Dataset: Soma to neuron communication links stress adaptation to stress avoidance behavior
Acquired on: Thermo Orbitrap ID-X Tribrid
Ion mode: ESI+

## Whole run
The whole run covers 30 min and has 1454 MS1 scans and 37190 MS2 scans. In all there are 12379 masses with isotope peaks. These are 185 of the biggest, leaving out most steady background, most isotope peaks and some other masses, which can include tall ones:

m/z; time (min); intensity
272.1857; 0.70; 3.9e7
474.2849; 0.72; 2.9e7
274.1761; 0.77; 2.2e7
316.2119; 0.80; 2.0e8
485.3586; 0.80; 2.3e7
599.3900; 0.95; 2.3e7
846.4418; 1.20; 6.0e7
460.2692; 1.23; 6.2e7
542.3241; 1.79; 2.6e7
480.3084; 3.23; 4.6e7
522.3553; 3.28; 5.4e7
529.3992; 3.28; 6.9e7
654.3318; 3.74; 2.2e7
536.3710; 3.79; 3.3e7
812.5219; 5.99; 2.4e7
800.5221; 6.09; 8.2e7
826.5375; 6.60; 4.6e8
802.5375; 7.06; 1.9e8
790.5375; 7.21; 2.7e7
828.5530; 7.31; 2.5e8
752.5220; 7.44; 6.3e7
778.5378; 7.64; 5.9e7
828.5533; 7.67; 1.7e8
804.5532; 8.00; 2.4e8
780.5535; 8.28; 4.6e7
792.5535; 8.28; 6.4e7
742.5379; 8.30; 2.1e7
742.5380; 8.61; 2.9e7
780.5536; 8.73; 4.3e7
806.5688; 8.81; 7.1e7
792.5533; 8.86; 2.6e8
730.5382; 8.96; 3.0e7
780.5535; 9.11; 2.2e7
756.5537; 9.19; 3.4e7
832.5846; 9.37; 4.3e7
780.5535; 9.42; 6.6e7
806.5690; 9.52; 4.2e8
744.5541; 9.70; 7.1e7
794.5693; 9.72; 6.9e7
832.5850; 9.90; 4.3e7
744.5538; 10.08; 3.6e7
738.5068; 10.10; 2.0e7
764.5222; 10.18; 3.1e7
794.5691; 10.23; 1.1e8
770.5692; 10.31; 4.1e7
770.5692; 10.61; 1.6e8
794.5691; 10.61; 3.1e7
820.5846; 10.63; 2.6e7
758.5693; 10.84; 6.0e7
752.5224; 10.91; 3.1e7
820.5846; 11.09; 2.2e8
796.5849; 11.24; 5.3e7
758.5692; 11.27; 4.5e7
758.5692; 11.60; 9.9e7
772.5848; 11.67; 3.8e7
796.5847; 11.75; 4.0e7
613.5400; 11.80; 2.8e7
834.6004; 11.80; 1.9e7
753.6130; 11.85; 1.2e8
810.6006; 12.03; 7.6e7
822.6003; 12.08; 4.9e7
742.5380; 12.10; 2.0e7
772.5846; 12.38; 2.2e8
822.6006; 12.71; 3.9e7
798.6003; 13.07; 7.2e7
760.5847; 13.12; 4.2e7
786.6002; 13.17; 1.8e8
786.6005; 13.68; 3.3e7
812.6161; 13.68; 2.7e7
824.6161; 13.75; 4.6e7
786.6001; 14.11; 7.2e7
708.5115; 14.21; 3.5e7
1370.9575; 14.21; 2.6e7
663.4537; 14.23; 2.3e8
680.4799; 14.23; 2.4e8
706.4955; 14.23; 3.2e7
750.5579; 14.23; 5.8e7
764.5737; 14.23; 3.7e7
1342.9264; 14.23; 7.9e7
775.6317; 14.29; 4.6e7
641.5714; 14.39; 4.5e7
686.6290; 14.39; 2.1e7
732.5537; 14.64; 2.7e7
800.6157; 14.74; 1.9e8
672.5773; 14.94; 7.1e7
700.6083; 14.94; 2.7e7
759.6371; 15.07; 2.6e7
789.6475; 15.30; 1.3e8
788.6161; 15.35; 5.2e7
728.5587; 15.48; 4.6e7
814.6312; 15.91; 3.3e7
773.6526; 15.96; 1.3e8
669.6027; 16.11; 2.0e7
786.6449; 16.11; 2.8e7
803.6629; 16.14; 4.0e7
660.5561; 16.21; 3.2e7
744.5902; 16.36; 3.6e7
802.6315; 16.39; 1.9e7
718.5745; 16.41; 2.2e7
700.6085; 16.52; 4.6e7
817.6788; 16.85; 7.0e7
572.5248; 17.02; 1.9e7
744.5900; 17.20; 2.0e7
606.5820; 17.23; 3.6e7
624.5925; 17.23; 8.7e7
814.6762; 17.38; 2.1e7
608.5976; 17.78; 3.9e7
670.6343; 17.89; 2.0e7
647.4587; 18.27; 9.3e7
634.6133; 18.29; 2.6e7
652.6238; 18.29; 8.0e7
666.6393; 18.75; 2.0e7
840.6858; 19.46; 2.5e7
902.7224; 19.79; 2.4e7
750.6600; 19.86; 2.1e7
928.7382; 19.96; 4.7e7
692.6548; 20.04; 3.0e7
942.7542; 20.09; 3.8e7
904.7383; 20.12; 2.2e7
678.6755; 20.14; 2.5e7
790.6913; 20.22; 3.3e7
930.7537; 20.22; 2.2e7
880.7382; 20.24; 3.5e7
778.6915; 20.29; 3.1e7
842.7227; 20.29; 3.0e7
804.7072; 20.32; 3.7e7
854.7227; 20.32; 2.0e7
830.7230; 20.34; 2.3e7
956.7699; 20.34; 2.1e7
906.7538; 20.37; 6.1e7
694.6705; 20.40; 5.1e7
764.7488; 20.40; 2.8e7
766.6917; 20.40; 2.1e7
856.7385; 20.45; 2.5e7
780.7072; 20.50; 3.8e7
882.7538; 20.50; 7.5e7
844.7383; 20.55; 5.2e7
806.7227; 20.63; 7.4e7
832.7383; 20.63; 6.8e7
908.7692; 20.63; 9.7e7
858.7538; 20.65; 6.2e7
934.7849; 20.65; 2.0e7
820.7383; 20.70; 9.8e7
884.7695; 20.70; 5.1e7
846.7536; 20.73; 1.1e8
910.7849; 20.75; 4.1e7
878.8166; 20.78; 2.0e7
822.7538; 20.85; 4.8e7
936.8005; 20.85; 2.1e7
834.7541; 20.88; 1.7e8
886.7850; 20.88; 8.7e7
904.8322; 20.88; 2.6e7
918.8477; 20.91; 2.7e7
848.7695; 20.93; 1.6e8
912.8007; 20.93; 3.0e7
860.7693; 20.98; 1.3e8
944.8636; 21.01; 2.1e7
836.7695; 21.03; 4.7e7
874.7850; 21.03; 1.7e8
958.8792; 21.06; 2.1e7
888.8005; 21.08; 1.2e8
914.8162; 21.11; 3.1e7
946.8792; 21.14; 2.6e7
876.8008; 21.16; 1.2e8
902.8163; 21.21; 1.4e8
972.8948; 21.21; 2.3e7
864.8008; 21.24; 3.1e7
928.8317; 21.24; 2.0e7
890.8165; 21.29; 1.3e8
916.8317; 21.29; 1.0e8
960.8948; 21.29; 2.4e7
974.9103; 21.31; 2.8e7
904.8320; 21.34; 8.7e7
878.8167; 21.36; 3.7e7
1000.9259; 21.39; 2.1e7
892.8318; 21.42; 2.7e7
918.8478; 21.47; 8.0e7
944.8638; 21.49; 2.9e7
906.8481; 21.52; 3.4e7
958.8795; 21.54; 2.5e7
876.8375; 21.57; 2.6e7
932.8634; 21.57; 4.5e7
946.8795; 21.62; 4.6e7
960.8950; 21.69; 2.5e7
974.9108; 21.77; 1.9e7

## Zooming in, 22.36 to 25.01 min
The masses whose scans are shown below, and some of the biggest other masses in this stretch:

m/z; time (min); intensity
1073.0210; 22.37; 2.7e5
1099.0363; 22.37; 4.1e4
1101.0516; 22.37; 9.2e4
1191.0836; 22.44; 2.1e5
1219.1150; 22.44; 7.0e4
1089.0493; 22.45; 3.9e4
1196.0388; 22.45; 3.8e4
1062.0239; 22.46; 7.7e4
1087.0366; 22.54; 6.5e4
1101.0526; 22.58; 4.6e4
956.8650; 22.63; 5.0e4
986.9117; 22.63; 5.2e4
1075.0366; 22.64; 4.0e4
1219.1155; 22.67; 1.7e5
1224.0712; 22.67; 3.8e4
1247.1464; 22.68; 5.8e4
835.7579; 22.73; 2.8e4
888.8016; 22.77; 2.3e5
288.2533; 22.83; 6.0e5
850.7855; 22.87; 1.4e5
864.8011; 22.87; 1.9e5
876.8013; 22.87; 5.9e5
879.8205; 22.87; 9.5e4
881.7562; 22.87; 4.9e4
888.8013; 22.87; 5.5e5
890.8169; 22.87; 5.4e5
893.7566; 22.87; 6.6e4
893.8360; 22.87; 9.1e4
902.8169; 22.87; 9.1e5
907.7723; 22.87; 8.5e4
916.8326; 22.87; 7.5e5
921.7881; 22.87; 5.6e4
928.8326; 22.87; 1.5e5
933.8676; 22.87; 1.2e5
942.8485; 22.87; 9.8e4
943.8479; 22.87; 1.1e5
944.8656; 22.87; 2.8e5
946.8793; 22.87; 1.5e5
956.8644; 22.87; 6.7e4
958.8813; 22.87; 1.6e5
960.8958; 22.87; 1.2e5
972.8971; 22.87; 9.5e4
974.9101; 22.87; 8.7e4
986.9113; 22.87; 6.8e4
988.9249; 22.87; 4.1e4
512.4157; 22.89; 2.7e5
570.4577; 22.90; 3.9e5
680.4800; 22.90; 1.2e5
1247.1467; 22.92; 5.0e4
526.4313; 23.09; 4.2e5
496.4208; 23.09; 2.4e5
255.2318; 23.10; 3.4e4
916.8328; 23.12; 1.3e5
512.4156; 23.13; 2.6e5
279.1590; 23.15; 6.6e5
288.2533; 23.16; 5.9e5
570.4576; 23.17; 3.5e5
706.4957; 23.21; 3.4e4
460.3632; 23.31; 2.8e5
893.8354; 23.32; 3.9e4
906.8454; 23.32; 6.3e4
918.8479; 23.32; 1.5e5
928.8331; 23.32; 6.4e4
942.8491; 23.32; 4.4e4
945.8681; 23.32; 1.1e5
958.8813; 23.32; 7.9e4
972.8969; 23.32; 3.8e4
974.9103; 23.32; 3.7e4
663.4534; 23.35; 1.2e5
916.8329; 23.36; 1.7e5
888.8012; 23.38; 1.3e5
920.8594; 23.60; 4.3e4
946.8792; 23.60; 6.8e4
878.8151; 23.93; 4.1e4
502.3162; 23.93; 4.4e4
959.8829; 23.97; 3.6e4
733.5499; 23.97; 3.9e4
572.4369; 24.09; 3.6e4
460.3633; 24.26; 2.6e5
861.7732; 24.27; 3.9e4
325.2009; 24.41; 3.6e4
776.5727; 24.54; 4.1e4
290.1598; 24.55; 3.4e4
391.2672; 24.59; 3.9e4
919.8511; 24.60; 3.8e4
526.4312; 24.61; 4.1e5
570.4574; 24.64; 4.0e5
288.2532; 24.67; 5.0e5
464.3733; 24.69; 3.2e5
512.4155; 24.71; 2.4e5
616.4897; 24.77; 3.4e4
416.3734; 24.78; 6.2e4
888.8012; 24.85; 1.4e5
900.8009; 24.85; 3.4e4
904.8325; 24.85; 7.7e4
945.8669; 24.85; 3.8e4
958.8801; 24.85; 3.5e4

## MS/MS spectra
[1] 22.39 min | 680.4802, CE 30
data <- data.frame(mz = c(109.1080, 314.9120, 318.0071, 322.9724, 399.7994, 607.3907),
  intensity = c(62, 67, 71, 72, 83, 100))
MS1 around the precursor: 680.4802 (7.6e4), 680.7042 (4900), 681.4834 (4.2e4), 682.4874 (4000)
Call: Ion formula probably C42H67NO4P+. A better scan would help confirm this. Some main peaks are unassigned, so the spectrum may be mixed.

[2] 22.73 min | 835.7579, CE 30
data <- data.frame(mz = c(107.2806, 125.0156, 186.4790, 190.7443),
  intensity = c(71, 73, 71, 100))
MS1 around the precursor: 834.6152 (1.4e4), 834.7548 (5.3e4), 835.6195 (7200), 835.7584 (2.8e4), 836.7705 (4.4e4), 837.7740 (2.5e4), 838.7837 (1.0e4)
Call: Ion formula probably C52H100NO6+. The selected precursor is its M+1 isotope peak.

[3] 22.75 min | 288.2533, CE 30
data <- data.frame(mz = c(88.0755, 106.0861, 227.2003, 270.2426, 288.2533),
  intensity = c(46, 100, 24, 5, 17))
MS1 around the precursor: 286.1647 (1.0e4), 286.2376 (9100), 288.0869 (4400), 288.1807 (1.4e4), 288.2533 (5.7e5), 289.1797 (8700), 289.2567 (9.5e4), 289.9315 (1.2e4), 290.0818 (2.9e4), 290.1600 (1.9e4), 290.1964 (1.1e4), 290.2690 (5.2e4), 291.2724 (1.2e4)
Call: Lauryl diethanolamide, C16H33NO3, [M+H]+, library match (level 2). SMILES CCCCCCCCCCCC(=O)N(CCO)CCO Branching and double-bond position are not determined by this spectrum.

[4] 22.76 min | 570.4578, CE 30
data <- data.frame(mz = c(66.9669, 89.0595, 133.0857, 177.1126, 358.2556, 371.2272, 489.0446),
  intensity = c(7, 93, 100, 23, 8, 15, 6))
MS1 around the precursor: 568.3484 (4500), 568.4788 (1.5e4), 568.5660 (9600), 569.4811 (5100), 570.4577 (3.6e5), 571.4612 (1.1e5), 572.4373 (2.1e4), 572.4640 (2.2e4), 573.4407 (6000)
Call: Ion C29H64NO9+, likely [M+NH4]+ of C29H60O9; structure open. Confidence 0.95. Likely class: Organooxygen compounds.
Possible structures for C29H60O9 [M+NH4]+ (probability):
  CCCCCCCCCCCC(C)OCCOCCOCCOCCOCCOCCOCCOCCO (26%)
  CCCCCCCCCCCCCOCCOCCOCCOCCOCCOCCOCCOCCO (14%)
  CCCCCCCCCCC(CC)OCCOCCOCCOCCOCCOCCOCCOCCO (in silico) (4%)
  CCCCCCC(CCCCCC)OCCOCCOCCOCCOCCOCCOCCOCCO (in silico) (3%)
  other (53%)

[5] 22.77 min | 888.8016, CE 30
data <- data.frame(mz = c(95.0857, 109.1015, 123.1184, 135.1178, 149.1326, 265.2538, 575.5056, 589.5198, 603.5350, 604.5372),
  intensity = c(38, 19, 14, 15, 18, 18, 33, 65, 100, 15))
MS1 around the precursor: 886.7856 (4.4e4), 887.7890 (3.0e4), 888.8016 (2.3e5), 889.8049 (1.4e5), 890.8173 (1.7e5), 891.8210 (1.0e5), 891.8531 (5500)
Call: Level 3: TG 53:3 | C56H102O6 | [M+NH4]+.

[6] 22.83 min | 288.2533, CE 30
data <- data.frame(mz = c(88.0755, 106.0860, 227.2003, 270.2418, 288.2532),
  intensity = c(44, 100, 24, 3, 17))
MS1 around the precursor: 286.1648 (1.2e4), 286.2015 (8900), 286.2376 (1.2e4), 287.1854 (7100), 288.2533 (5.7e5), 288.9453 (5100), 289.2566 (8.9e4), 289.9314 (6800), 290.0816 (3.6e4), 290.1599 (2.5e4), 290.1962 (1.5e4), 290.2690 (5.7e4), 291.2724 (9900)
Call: Level 2: Lauryl diethanolamide | C16H33NO3 | [M+H]+ | CCCCCCCCCCCC(=O)N(CCO)CCO Chain isomers are possible.

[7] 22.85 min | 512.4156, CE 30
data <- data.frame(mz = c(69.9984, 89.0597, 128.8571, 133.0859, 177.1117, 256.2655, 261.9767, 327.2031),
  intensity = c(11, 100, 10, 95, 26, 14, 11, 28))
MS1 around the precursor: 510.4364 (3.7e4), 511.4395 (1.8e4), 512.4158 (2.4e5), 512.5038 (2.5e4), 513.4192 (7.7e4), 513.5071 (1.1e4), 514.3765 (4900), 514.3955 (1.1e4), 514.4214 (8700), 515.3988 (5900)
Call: Ion C26H58NO8+, likely [M+NH4]+ of C26H54O8; structure open. Confidence 0.95.

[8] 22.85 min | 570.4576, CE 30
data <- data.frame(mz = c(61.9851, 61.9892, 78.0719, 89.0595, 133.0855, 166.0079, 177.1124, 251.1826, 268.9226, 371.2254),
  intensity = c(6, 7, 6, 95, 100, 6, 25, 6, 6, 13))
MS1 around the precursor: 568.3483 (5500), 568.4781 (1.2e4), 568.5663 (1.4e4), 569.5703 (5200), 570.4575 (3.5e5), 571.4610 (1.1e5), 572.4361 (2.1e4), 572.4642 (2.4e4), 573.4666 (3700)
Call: Ion C29H64NO9+, likely [M+NH4]+ of C29H60O9; structure open. Confidence 0.94.
Possible structures for C29H60O9 [M+NH4]+ (probability):
  CCCCCCCCCCCC(C)OCCOCCOCCOCCOCCOCCOCCOCCO (26%)
  CCCCCCCCCCCCCOCCOCCOCCOCCOCCOCCOCCOCCO (14%)
  CCCCCCCCCCC(CC)OCCOCCOCCOCCOCCOCCOCCOCCO (in silico) (4%)
  CCCCCCC(CCCCCC)OCCOCCOCCOCCOCCOCCOCCOCCO (in silico) (3%)
  other (53%)

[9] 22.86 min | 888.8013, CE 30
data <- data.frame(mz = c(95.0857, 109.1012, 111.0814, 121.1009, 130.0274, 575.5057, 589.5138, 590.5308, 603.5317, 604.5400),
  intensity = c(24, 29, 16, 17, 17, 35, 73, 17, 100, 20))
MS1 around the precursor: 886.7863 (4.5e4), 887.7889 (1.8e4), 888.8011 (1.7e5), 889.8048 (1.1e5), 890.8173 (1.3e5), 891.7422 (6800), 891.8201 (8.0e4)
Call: triacylglycerol; TG 53:3; C56H102O6; [M+NH4]+.

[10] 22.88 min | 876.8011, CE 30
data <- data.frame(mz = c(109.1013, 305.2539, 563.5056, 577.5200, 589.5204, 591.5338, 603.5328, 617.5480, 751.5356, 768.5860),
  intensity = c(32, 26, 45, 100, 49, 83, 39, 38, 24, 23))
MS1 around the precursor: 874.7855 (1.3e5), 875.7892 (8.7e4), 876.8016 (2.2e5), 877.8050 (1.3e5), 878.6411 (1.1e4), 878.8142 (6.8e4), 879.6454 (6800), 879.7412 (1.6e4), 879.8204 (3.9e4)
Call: Level 3: TG 52:2 | C55H102O6 | [M+NH4]+.

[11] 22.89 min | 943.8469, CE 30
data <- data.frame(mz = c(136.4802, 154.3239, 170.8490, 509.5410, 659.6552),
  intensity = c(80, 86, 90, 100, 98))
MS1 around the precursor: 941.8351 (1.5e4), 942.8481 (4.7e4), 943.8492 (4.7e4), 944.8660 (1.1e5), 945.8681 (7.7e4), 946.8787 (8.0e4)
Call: Ion formula probably C59H111N2O6+. This ion alone may not settle the call. Some main peaks are unassigned, so the spectrum may be mixed.

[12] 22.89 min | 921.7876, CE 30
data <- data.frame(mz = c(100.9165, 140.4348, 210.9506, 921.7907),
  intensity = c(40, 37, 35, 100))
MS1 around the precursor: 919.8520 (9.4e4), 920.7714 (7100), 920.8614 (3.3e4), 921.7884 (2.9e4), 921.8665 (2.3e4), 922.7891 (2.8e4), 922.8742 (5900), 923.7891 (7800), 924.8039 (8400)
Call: Ion formula probably C58H106NaO6+. This ion alone may not settle the call. Some main peaks are unassigned, so the spectrum may be mixed.

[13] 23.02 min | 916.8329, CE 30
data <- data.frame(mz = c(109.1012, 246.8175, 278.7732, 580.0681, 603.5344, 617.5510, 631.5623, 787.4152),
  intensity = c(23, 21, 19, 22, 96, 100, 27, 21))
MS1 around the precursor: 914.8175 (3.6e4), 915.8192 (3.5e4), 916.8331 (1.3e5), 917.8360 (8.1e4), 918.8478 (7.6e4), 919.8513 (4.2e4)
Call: [M+NH4]+ of TG 55:3, C58H106O6 (rule-based lipid annotation).

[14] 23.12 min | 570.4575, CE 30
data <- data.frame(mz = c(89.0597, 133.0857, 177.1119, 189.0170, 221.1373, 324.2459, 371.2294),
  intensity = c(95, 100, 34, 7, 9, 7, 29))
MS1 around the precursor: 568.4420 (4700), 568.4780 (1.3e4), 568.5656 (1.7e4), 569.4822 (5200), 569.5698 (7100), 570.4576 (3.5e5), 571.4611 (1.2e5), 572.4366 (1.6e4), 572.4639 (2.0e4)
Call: Ion C29H64NO9+, likely [M+NH4]+ of C29H60O9; structure open. Confidence 0.95. Likely class: Organooxygen compounds.
Possible structures for C29H60O9 [M+NH4]+ (probability):
  CCCCCCCCCCCC(C)OCCOCCOCCOCCOCCOCCOCCOCCO (26%)
  CCCCCCCCCCCCCOCCOCCOCCOCCOCCOCCOCCOCCO (14%)
  CCCCCCCCCCC(CC)OCCOCCOCCOCCOCCOCCOCCOCCO (in silico) (4%)
  CCCCCCC(CCCCCC)OCCOCCOCCOCCOCCOCCOCCOCCO (in silico) (3%)
  other (53%)

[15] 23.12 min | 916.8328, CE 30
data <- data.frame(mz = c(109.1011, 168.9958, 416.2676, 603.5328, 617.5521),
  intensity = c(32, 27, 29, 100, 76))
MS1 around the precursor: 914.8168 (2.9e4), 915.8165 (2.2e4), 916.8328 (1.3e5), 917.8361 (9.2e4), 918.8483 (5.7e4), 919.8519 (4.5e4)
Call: triacylglycerol; TG 55:3; C58H106O6; [M+NH4]+.

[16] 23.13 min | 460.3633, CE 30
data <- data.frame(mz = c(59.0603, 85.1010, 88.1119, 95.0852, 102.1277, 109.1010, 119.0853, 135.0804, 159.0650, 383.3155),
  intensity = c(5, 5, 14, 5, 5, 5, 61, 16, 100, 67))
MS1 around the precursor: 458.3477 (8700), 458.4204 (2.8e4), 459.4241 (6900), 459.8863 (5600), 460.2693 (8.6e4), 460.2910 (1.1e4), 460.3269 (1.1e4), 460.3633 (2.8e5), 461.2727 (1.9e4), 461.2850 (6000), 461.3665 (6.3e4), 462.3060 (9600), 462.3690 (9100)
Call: Composition C25H50NO6+; not identified further. Confidence 0.99.

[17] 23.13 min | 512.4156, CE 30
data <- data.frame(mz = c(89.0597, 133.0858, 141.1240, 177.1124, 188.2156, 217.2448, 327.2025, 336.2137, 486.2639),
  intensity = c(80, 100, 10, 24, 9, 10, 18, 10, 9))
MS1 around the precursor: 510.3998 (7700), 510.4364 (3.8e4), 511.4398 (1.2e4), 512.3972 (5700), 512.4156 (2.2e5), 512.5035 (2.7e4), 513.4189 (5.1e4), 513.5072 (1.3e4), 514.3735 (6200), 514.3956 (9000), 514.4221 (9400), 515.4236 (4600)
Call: Ion C26H58NO8+, likely [M+NH4]+ of C26H54O8; structure open. Confidence 0.94.

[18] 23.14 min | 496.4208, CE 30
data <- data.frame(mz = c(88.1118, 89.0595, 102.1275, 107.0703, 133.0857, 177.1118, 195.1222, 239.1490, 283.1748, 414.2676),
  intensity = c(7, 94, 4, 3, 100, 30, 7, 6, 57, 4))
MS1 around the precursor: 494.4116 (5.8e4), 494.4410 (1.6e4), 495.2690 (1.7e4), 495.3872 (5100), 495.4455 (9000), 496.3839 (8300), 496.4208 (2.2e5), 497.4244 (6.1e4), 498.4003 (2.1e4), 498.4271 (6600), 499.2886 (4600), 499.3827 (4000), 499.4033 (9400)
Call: Ion C26H58NO7+, likely [M+NH4]+ of C26H54O7; structure open. Confidence 0.91.

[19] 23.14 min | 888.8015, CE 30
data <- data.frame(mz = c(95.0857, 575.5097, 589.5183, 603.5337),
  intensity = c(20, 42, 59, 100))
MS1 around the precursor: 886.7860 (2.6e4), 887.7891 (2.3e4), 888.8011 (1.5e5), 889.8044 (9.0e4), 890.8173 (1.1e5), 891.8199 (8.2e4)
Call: Composition C56H106NO6+; not identified further. Confidence 0.99. Likely class: Glycerolipids.

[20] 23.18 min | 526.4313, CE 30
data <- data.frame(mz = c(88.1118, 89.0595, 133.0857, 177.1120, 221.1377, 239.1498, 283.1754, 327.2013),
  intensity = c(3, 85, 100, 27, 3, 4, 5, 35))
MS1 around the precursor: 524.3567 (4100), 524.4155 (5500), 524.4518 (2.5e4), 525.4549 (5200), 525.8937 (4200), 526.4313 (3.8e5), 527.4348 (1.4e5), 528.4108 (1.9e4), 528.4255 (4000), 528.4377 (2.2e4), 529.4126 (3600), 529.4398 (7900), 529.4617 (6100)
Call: Ion C27H60NO8+, likely [M+NH4]+ of C27H56O8; structure open. Confidence 0.99.
Possible structures for C27H56O8 [M+NH4]+ (probability):
  CCCCCCCCCCCCCOCCOCCOCCOCCOCCOCCOCCO (19%)
  CCCCCCCCCCCC(C)OCCOCCOCCOCCOCCOCCOCCO (in silico) (10%)
  other (71%)

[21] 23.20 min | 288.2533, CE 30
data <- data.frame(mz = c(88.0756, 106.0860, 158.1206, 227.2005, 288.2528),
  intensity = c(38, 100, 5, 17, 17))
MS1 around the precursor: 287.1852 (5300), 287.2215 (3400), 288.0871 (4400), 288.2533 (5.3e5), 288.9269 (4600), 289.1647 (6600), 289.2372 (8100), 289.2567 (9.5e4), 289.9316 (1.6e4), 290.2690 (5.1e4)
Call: [M+H]+ of C16H33NO3: Lauryl diethanolamide, CCCCCCCCCCCC(=O)N(CCO)CCO, or an isomer much like it. Confidence 0.99.
Possible structures for C16H33NO3 [M+H]+ (probability):
  Lauryl diethanolamide, CCCCCCCCCCCC(=O)N(CCO)CCO (16%)
  other (84%)

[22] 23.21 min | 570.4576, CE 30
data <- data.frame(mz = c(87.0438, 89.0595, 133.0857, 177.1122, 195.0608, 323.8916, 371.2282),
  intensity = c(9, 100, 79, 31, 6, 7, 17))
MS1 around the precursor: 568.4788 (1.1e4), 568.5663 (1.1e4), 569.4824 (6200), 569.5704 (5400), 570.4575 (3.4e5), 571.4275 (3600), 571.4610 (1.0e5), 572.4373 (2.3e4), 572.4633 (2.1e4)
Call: Ion C29H64NO9+, likely [M+NH4]+ of C29H60O9; structure open. Confidence 0.95.
Possible structures for C29H60O9 [M+NH4]+ (probability):
  CCCCCCCCCCCC(C)OCCOCCOCCOCCOCCOCCOCCOCCO (26%)
  CCCCCCCCCCCCCOCCOCCOCCOCCOCCOCCOCCOCCO (14%)
  CCCCCCCCCCC(CC)OCCOCCOCCOCCOCCOCCOCCOCCO (in silico) (4%)
  CCCCCCC(CCCCCC)OCCOCCOCCOCCOCCOCCOCCOCCO (in silico) (3%)
  other (53%)

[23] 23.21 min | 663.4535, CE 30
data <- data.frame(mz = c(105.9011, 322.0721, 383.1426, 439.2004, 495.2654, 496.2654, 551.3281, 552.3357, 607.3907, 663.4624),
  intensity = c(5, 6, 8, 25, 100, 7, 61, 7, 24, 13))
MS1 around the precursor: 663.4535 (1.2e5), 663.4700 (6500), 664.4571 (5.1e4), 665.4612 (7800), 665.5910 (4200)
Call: C42H63O4P, seen as [M+H]+. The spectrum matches Tris(2,4-di-tert-butylphenyl)phosphate, CC(C)(C)c1ccc(OP(=O)(Oc2ccc(C(C)(C)C)cc2C(C)(C)C)Oc2ccc(C(C)(C)C)cc2C(C)(C)C)c(C(C)(C)C)c1 (MSI level 2).

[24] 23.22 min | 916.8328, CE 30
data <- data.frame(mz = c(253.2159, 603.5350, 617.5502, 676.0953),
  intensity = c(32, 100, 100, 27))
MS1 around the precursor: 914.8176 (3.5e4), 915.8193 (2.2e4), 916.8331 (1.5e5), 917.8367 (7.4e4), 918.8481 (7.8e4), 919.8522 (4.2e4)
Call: Ion C58H110NO6+, likely [M+NH4]+ of C58H106O6; structure open. Confidence 0.95. Likely class: Glycerolipids.

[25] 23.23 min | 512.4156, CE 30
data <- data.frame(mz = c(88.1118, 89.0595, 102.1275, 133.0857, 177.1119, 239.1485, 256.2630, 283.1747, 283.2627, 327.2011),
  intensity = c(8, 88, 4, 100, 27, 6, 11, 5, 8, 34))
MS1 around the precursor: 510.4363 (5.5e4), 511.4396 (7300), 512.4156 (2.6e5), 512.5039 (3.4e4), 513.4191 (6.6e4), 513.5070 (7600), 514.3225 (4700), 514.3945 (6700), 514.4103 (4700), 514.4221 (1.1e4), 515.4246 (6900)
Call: Ion C26H58NO8+, likely [M+NH4]+ of C26H54O8; structure open. Confidence 0.94. Likely class: Organooxygen compounds.

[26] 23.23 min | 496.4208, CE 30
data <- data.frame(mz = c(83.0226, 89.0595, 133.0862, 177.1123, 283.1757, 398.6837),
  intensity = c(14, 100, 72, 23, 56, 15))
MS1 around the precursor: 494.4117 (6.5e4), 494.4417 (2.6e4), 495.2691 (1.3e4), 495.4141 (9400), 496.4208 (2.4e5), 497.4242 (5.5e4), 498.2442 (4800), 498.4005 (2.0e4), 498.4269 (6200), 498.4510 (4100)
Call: Ion C26H58NO7+, likely [M+NH4]+ of C26H54O7; structure open. Confidence 0.91.

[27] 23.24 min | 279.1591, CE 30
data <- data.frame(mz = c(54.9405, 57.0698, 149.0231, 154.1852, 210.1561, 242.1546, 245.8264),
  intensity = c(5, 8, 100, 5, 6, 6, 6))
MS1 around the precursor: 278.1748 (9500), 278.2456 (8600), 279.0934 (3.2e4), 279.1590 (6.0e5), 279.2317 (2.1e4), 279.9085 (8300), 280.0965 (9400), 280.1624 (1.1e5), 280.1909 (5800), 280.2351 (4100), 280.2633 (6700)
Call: Ion C16H23O4+, likely [M+H]+ of C16H22O4; structure open. Confidence 0.95.

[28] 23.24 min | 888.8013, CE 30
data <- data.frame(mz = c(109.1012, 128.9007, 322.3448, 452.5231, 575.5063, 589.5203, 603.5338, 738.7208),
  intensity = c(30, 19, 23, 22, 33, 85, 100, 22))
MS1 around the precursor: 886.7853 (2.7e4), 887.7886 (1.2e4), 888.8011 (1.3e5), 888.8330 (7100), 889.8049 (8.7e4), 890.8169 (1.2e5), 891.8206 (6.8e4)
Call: Level 3: TG 53:3 | C56H102O6 | [M+NH4]+.

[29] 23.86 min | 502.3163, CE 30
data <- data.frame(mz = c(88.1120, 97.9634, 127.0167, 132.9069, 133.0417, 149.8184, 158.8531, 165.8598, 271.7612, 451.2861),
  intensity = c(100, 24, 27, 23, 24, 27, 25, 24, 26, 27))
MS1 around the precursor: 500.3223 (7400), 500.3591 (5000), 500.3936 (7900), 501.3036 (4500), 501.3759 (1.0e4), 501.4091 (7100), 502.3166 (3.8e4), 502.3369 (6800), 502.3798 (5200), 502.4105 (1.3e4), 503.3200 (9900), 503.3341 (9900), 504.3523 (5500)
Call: Fragments with one fitting formula: 88.1120 C5H14N+.

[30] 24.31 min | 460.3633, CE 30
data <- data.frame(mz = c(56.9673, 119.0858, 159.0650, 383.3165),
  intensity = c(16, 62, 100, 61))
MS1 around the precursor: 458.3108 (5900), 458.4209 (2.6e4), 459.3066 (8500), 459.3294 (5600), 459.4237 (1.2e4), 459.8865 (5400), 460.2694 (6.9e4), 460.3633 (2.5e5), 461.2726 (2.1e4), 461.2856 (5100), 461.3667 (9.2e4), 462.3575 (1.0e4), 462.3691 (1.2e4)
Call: Ion formula probably C25H50NO6+.

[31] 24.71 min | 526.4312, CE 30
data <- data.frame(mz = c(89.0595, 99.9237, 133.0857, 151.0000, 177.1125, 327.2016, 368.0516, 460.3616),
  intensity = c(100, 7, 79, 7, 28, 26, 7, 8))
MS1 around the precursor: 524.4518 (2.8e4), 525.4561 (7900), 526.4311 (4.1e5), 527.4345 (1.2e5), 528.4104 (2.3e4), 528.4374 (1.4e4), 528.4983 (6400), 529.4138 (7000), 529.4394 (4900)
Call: Ion C27H60NO8+, likely [M+NH4]+ of C27H56O8; structure open. Confidence 0.97.
Possible structures for C27H56O8 [M+NH4]+ (probability):
  CCCCCCCCCCCCCOCCOCCOCCOCCOCCOCCOCCO (19%)
  CCCCCCCCCCCC(C)OCCOCCOCCOCCOCCOCCOCCO (in silico) (10%)
  other (71%)

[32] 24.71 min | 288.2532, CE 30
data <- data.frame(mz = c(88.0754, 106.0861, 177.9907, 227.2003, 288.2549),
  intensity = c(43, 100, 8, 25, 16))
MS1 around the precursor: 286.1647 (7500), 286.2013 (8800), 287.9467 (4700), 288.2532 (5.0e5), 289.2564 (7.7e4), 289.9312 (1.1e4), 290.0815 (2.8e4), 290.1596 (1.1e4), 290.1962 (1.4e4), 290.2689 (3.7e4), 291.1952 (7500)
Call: [M+H]+ of C16H33NO3: Lauryl diethanolamide, CCCCCCCCCCCC(=O)N(CCO)CCO, or an isomer much like it. Confidence 0.99.
Possible structures for C16H33NO3 [M+H]+ (probability):
  Lauryl diethanolamide, CCCCCCCCCCCC(=O)N(CCO)CCO (16%)
  other (84%)

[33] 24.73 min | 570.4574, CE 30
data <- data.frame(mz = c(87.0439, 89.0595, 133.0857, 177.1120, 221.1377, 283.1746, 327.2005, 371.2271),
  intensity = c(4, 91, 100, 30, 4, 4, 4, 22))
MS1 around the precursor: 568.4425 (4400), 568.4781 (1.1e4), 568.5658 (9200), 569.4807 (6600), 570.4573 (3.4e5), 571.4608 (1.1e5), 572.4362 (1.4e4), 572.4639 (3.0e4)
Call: Ion C29H64NO9+, likely [M+NH4]+ of C29H60O9; structure open. Confidence 0.96. Likely class: Organooxygen compounds.
Possible structures for C29H60O9 [M+NH4]+ (probability):
  CCCCCCCCCCCC(C)OCCOCCOCCOCCOCCOCCOCCOCCO (26%)
  CCCCCCCCCCCCCOCCOCCOCCOCCOCCOCCOCCOCCO (14%)
  CCCCCCCCCCC(CC)OCCOCCOCCOCCOCCOCCOCCOCCO (in silico) (4%)
  CCCCCCC(CCCCCC)OCCOCCOCCOCCOCCOCCOCCOCCO (in silico) (3%)
  other (53%)

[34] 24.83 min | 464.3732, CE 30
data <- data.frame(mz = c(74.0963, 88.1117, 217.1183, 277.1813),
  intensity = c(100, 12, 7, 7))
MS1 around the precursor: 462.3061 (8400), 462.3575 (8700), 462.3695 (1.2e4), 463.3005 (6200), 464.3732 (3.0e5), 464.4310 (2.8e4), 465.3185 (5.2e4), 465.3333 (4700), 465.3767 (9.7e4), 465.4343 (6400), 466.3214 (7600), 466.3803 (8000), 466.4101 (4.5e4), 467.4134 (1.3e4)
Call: Composition C28H50NO4+; not identified further. Confidence 0.92.

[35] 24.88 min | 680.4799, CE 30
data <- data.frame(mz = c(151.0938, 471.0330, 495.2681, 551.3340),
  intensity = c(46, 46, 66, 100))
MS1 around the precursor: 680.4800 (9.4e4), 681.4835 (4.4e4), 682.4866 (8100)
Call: Ion formula probably C42H67NO4P+. A better scan would help confirm this. Some main peaks are unassigned, so the spectrum may be mixed.

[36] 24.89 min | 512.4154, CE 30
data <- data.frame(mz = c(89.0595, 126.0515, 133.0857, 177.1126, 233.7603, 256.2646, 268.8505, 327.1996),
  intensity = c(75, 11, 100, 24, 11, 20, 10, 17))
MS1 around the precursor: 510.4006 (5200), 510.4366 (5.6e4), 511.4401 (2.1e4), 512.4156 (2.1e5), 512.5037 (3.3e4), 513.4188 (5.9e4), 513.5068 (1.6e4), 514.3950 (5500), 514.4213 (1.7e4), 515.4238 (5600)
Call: Ion C26H58NO8+, likely [M+NH4]+ of C26H54O8; structure open. Confidence 0.94. Likely class: Organooxygen compounds.

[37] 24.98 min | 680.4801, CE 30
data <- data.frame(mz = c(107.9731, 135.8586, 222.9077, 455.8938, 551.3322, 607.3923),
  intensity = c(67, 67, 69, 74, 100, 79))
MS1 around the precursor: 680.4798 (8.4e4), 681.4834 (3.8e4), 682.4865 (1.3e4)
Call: Ion formula probably C42H67NO4P+. A better scan would help confirm this. Some main peaks are unassigned, so the spectrum may be mixed.

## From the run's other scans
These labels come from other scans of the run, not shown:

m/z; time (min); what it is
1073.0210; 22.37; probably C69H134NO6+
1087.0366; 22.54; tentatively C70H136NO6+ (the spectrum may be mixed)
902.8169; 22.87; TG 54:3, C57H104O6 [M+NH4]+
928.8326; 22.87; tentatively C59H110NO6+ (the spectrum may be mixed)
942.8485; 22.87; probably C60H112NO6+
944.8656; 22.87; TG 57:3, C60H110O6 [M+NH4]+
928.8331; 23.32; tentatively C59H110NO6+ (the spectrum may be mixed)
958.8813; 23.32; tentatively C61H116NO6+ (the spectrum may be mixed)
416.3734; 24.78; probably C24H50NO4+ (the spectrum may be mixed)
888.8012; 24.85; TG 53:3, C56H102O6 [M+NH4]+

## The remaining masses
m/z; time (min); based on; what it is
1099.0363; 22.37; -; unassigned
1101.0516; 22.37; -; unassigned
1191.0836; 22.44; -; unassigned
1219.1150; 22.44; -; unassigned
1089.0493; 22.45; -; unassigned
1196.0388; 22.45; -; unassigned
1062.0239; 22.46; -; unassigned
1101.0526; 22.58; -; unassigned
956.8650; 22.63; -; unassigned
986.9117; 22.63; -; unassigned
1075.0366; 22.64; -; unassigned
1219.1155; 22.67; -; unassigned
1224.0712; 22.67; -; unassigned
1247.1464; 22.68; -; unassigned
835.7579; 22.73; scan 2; perhaps an isotope peak of C52H100NO6+
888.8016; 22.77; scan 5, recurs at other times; TG 53:3, C56H102O6 [M+NH4]+ (perhaps background, or a peak's tail)
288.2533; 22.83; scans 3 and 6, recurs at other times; putatively Lauryl diethanolamide or an isomer, C16H33NO3 [M+H]+, usually a lab contaminant (perhaps background, or a peak's tail)
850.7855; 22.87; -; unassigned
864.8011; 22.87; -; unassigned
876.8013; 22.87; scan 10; TG 52:2, C55H102O6 [M+NH4]+
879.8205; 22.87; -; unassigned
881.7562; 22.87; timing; probably [M+Na]+ of the molecule that gives 876.8013 (TG 52:2)
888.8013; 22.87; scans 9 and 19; TG 53:3, C56H102O6 [M+NH4]+
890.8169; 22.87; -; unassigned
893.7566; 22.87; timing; probably [M+Na]+ of the molecule that gives 888.8013 (TG 53:3)
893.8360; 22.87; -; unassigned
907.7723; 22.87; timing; probably [M+Na]+ of the molecule that gives 902.8169 (TG 54:3)
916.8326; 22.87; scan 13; TG 55:3, C58H106O6 [M+NH4]+
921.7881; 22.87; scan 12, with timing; probably [M+Na]+ of the molecule that gives 916.8326 (TG 55:3)
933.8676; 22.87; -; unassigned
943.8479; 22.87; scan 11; tentatively C59H111N2O6+ (the spectrum may be mixed)
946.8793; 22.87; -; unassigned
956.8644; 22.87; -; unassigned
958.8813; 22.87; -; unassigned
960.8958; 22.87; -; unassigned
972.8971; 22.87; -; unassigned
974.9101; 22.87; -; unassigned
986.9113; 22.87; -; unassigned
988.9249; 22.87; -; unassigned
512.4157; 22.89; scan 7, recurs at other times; probably C26H54O8 [M+NH4]+ (perhaps background, or a peak's tail)
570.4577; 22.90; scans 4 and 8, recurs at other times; probably C29H60O9 [M+NH4]+ (perhaps background, or a peak's tail)
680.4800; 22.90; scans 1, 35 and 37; tentatively C42H67NO4P+ (the spectrum may be mixed)
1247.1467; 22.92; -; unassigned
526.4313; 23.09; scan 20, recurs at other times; probably C27H56O8 [M+NH4]+ (perhaps background, or a peak's tail)
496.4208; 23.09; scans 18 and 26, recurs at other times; probably C26H54O7 [M+NH4]+ (perhaps background, or a peak's tail)
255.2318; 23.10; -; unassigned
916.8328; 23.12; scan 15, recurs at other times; TG 55:3, C58H106O6 [M+NH4]+ (perhaps background, or a peak's tail)
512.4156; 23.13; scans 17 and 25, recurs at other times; probably C26H54O8 [M+NH4]+ (perhaps background, or a peak's tail)
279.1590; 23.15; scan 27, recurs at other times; probably C16H22O4 [M+H]+ (perhaps background, or a peak's tail)
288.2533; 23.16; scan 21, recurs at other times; Lauryl diethanolamide or an isomer, C16H33NO3 [M+H]+, usually a lab contaminant (perhaps background, or a peak's tail)
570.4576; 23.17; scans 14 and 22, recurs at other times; probably C29H60O9 [M+NH4]+ (perhaps background, or a peak's tail)
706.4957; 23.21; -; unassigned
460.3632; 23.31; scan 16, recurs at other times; C25H50NO6+ (perhaps background, or a peak's tail)
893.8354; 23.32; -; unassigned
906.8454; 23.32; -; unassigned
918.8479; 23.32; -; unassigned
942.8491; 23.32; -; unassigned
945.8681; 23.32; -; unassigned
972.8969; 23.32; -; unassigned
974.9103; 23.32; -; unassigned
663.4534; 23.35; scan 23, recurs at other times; putatively Tris(2,4-di-tert-butylphenyl)phosphate, C42H63O4P [M+H]+, usually a lab contaminant (perhaps background, or a peak's tail)
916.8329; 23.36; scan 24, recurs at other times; probably C58H106O6 [M+NH4]+ (perhaps background, or a peak's tail)
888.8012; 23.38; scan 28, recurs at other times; TG 53:3, C56H102O6 [M+NH4]+ (perhaps background, or a peak's tail)
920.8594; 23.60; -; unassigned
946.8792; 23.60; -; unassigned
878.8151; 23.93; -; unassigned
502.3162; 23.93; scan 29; unassigned
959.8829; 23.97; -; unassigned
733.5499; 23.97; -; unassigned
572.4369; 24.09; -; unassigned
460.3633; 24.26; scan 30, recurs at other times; tentatively C25H50NO6+ (perhaps background, or a peak's tail)
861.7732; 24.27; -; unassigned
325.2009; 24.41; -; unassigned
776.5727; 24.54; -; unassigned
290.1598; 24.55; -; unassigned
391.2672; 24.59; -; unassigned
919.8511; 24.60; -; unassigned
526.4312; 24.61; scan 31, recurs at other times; probably C27H56O8 [M+NH4]+ (perhaps background, or a peak's tail)
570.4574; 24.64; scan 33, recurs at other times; probably C29H60O9 [M+NH4]+ (perhaps background, or a peak's tail)
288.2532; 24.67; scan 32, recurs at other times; Lauryl diethanolamide or an isomer, C16H33NO3 [M+H]+, usually a lab contaminant (perhaps background, or a peak's tail)
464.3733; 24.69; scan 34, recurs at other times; C28H50NO4+ (perhaps background, or a peak's tail)
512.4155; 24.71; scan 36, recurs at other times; probably C26H54O8 [M+NH4]+ (perhaps background, or a peak's tail)
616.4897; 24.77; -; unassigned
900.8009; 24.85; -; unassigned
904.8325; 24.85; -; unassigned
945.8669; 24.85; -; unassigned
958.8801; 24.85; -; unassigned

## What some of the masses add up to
- At 22.87 min, 2 masses probably come from one molecule, TG 55:3 (C58H106O6): 916.8326 [M+NH4]+ and 921.7881 [M+Na]+.
- At 22.87 min, 2 masses probably come from one molecule, TG 52:2 (C55H102O6): 876.8013 [M+NH4]+ and 881.7562 [M+Na]+.
- At 22.87 min, 2 masses probably come from one molecule, TG 53:3 (C56H102O6): 888.8013 [M+NH4]+ and 893.7566 [M+Na]+.
- At 22.87 min, 2 masses probably come from one molecule, TG 54:3 (C57H104O6): 902.8169 [M+NH4]+ and 907.7723 [M+Na]+.